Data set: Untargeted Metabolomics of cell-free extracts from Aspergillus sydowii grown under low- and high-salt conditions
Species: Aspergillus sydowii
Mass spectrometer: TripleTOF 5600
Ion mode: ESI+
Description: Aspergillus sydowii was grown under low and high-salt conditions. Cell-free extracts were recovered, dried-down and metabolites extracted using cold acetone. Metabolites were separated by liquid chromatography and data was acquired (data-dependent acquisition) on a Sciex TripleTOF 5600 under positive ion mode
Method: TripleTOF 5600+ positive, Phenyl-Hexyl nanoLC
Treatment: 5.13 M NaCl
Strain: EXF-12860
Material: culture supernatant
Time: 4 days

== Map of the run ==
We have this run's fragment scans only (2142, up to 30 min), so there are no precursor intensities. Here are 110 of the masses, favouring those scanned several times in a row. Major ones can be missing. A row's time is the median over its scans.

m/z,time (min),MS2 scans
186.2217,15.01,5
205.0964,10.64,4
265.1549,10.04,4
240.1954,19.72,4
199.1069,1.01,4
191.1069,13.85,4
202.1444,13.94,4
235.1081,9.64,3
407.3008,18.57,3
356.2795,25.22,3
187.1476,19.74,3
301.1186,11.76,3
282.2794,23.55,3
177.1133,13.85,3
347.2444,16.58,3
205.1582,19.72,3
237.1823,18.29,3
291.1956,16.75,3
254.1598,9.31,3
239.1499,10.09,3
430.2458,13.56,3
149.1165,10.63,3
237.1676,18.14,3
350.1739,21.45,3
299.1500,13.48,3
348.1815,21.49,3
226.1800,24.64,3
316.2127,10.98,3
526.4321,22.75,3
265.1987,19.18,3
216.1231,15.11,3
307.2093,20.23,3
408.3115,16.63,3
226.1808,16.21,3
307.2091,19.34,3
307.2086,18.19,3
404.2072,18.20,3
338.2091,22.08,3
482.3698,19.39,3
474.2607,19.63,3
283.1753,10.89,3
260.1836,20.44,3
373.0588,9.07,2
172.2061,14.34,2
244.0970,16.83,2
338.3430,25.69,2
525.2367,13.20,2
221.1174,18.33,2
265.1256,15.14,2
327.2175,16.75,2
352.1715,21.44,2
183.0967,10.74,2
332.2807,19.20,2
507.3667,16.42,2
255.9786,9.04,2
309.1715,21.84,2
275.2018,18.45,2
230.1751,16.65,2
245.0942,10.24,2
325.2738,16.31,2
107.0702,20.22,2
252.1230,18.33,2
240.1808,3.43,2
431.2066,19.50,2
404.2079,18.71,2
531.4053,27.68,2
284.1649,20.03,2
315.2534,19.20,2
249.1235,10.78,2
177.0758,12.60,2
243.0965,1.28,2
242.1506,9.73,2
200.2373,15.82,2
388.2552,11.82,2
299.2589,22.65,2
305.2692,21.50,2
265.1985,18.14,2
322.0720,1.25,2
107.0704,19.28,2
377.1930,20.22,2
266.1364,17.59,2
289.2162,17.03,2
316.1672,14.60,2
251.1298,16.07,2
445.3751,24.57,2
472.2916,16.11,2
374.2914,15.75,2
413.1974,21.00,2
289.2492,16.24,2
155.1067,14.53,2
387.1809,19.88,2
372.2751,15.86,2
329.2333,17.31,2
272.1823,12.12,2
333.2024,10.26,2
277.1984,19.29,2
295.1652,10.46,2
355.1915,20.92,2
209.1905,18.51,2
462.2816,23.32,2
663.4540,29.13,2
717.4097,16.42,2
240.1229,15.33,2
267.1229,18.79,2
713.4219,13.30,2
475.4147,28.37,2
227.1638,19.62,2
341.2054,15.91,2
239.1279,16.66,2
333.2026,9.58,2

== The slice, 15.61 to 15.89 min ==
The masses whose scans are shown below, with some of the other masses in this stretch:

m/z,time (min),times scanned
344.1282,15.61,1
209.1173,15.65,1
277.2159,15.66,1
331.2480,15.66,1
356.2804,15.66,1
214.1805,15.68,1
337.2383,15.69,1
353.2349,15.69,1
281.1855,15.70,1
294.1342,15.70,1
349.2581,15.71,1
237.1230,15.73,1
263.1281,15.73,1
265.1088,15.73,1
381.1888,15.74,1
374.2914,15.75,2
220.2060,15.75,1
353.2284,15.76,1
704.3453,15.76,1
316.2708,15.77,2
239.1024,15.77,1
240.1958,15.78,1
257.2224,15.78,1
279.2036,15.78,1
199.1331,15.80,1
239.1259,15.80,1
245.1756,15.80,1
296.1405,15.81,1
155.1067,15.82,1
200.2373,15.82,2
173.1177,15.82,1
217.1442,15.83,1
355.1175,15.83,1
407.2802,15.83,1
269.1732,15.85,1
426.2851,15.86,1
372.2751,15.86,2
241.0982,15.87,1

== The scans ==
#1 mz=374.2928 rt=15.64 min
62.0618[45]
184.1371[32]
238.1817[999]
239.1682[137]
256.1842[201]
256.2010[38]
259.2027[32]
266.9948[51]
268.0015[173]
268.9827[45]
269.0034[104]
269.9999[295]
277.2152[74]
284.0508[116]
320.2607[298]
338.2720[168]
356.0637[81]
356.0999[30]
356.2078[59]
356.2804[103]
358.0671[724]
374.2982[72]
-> Tentative composition C20H40NO5+. Another ion of the same compound would help confirm this. Much of the strong signal is not assigned to this ion.

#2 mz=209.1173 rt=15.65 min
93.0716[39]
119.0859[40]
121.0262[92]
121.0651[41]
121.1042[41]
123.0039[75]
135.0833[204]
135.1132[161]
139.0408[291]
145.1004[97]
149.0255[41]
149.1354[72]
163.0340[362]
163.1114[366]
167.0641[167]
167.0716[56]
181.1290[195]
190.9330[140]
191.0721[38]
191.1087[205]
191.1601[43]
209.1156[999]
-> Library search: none. No formula scored well. Neutral losses: CH2O2 to 163.1114, CH2O2 + H2O to 145.1004. By mass alone: 119.0859 C9H11+.

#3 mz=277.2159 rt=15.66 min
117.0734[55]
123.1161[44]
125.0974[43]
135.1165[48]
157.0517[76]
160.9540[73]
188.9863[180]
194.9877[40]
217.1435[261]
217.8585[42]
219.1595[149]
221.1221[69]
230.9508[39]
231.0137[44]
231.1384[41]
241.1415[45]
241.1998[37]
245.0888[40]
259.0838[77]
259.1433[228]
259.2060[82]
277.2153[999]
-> Tentative composition C18H29O2+. A better scan would help confirm this.

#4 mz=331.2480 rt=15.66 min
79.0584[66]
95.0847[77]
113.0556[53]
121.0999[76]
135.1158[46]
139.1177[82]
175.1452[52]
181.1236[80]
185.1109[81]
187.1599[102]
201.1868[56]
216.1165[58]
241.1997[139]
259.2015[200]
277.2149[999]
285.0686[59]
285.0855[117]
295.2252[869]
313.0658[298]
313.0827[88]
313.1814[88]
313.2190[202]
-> Tentative composition C18H35O5+.

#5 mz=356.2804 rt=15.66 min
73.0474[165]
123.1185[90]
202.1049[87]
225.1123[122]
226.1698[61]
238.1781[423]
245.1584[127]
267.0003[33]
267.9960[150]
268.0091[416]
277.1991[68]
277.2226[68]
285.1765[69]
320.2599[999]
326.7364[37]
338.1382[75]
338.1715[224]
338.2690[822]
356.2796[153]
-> Tentative composition C20H38NO4+. Confidence 0.84.
Chance of each structure for C20H37NO4 [M+H]+:
- CCCCCC(O)CCC1CN(C)C(=O)C1CCCCCCC(=O)O: 14%
- CCCCCC(O)CCC1CCCC(=O)N1CCCCCCC(=O)O: 9%
- CC1C(O)CCC2CC(CCCCCCCC(O)CC(=O)O)CCN21: 4%
- none of these: 73%
Peak assignments:
- 320.2599 C20H34NO2+
- 338.2690 C20H36NO3+
- 356.2796 precursor

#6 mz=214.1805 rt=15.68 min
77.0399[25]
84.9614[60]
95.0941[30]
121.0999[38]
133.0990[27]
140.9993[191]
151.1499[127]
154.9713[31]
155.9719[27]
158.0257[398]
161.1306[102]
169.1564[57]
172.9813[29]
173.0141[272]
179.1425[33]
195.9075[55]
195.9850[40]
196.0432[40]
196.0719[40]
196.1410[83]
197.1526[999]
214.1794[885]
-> Tentative composition C12H24NO2+. The call may need more than this one scan.

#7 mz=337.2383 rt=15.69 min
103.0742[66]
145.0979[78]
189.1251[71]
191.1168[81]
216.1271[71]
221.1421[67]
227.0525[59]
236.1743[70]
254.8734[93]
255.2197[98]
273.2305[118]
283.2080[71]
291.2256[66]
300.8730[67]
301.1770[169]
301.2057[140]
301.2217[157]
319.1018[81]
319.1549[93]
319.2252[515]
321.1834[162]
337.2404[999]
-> Composition C20H33O4+; not identified further.

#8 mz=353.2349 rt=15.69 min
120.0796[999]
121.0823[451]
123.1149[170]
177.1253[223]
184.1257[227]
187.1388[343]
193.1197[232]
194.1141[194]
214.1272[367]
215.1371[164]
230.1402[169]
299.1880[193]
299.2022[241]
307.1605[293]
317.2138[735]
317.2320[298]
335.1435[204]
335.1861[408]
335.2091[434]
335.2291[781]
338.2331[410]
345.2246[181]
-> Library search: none. No formula scored well. Neutral losses: 2 H2O to 317.2138, 3 H2O to 299.2022.

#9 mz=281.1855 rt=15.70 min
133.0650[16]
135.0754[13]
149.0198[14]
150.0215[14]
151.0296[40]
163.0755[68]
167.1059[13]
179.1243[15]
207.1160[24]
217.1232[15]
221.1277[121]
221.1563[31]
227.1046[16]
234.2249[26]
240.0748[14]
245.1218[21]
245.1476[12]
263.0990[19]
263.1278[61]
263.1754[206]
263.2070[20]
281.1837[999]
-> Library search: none. Formula candidates: C15H25N2O3+, score 0.89. The first would be C15H24N2O3 as [M+H]+. Assuming C15H25N2O3+: assigned product ions: 263.1754 C15H23N2O2+, 221.1277 C12H17N2O2+, 217.1232 C14H17O2+, 167.1059 C10H15O2+, 163.0755 C10H11O2+, 133.0650 C9H9O+. Neutral losses: H2O to 263.1754.

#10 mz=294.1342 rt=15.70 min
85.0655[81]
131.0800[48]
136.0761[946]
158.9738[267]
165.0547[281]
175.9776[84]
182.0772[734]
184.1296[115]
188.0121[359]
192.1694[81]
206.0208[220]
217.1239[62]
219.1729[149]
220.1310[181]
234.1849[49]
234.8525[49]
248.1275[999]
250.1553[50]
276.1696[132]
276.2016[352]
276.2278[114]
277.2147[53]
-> C15H20NO5+; most likely C15H19NO5 as [M+H]+. No structure assigned. Confidence 0.97. Likely class: Carboxylic acids and derivatives.
Peak assignments:
- 85.0655 C5H9O+
- 136.0761 C8H10NO+
- 165.0547 C9H9O3+
- 206.0208 C10H6O5+•
- 217.1239 C14H17O2+
- 248.1275 C14H18NO3+

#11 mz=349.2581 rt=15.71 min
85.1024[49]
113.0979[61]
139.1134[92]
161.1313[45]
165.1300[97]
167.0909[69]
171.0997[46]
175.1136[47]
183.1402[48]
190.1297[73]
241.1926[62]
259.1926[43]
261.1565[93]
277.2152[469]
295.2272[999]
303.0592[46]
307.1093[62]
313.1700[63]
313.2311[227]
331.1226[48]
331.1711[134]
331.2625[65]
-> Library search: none. Formula candidates: C18H37O6+, score 0.17. Neutral losses: 3 H2O to 295.2272.

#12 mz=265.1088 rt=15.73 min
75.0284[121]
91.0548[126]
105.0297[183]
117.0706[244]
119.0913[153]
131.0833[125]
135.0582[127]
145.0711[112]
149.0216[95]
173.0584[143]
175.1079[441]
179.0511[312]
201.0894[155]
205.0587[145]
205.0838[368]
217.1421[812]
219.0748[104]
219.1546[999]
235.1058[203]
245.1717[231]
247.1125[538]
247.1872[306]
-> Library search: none. No formula scored well. By mass alone: 117.0706 C9H9+, 91.0548 C7H7+.

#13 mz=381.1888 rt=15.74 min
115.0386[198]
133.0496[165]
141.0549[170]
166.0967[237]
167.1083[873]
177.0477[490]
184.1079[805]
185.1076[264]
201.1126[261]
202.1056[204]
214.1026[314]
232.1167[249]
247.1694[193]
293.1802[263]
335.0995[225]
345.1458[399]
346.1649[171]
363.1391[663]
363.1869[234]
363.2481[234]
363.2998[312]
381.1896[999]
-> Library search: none. No formula scored well. By mass alone: 167.1083 C10H15O2+.

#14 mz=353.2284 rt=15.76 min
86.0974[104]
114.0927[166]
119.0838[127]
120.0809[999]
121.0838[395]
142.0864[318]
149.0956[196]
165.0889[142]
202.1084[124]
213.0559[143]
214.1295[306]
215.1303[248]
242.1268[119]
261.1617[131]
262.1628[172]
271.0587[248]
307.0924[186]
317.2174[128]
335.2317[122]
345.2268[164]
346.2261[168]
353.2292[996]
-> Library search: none. No formula scored well. By mass alone: 120.0809 C8H10N+, 114.0927 C6H12NO+, 86.0974 C5H12N+. Commonly read as 120.0809 (phenylalanine immonium), though other structures fit.

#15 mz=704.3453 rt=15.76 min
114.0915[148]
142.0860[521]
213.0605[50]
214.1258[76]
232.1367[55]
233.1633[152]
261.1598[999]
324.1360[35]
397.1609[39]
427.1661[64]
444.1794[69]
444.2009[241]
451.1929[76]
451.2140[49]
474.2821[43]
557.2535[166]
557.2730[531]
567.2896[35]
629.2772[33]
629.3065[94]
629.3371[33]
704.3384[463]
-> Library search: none. No formula scored well.

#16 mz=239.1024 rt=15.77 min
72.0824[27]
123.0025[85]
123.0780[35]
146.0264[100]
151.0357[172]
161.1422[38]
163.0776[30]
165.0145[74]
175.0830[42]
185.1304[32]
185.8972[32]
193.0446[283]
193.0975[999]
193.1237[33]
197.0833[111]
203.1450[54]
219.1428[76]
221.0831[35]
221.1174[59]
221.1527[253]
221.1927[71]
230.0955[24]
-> Tentative composition C11H15N2O4+. Confidence 0.59.
Chance of each structure for C11H14N2O4 [M+H]+:
- CC(C)C(NC(=O)c1ccc[nH]c1=O)C(=O)O: 35%
- none of these: 65%
Peak assignments:
- 193.0975 C10H13N2O2+

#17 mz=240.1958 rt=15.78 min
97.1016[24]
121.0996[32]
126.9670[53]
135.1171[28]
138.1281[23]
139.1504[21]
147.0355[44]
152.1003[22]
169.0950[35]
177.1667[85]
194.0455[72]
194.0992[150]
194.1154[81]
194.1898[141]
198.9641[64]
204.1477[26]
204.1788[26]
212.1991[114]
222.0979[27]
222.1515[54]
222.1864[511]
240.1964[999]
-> C14H26NO2+; most likely C14H25NO2 as [M+H]+. No structure assigned.

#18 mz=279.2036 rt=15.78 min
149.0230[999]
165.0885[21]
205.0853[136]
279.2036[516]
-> Composition C14H28N2NaO2+; not identified further. Another ion of the same compound would help confirm this.

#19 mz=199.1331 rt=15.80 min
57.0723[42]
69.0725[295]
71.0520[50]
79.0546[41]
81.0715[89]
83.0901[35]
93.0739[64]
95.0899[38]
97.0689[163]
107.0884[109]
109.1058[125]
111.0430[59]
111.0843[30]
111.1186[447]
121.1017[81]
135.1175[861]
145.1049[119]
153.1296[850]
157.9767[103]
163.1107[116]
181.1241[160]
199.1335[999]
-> Composition C11H19O3+; not identified further. Another ion of the same compound would help confirm this.

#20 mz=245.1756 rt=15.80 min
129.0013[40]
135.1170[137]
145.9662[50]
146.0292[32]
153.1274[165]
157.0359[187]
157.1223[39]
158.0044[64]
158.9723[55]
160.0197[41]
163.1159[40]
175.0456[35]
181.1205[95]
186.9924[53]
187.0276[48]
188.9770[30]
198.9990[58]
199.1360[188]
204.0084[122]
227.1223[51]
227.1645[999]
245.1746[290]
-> Tentative composition C13H25O4+. Another ion of the same compound would help confirm this. Confidence 0.89.
Peak assignments:
- 135.1170 C10H15+
- 153.1274 C10H17O+
- 227.1645 C13H23O3+
- 245.1746 precursor

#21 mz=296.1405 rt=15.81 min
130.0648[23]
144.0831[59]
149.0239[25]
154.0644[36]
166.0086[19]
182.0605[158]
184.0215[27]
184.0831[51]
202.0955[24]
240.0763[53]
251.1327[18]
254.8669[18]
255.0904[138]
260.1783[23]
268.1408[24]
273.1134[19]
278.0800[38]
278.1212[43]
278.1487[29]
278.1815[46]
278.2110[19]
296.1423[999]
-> C17H18N3O2+; most likely C17H17N3O2 as [M+H]+. No structure assigned.

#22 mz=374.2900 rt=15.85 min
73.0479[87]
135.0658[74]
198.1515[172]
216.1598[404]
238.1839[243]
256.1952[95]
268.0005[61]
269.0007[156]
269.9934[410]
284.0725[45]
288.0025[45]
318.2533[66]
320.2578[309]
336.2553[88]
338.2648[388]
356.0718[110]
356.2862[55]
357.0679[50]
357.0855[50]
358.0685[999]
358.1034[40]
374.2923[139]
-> Tentative composition C20H40NO5+. Another ion of the same compound would help confirm this. Much of the strong signal is not assigned to this ion.

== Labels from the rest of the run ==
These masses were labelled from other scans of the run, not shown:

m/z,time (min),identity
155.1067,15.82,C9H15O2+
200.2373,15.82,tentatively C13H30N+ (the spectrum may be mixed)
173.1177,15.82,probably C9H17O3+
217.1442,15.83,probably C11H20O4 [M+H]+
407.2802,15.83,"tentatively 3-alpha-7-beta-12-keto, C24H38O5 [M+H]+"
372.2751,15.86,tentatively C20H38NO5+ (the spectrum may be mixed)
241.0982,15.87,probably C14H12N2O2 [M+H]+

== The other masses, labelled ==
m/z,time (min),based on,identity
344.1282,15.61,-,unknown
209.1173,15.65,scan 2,unknown
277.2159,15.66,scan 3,tentatively C18H29O2+
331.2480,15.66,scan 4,tentatively C18H35O5+
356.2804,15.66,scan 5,tentatively C20H38NO4+
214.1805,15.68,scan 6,tentatively C12H24NO2+
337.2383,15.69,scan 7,probably C20H33O4+
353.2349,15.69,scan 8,unknown
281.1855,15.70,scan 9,unknown
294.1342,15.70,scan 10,probably C15H19NO5 [M+H]+
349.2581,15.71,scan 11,unknown
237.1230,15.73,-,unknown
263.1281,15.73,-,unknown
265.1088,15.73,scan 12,unknown
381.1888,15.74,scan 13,unknown
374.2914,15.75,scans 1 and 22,tentatively C20H40NO5+ (the spectrum may be mixed)
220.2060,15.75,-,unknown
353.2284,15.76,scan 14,unknown
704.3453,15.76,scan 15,unknown
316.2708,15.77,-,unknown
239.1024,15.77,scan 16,tentatively C11H15N2O4+
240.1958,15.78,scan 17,probably C14H25NO2 [M+H]+
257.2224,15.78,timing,probably [M+NH4]+ of the molecule that gives 240.1958 (C14H25NO2)
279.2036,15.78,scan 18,probably C14H28N2NaO2+
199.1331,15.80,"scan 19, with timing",probably [M+H-H2O]+ of the molecule that gives 217.1442 (C11H20O4)
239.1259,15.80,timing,probably [M+Na]+ of the molecule that gives 217.1442 (C11H20O4)
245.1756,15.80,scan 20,tentatively C13H25O4+
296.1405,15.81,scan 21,probably C17H17N3O2 [M+H]+
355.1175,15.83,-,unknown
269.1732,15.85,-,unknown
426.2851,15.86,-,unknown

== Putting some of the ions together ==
- At 15.78 min, 2 masses probably come from one molecule, C14H25NO2: 240.1958 [M+H]+ and 257.2224 [M+NH4]+.
- At 15.83 min, 3 masses probably come from one molecule, C11H20O4: 217.1442 [M+H]+, 239.1259 [M+Na]+ and 199.1331 [M+H-H2O]+.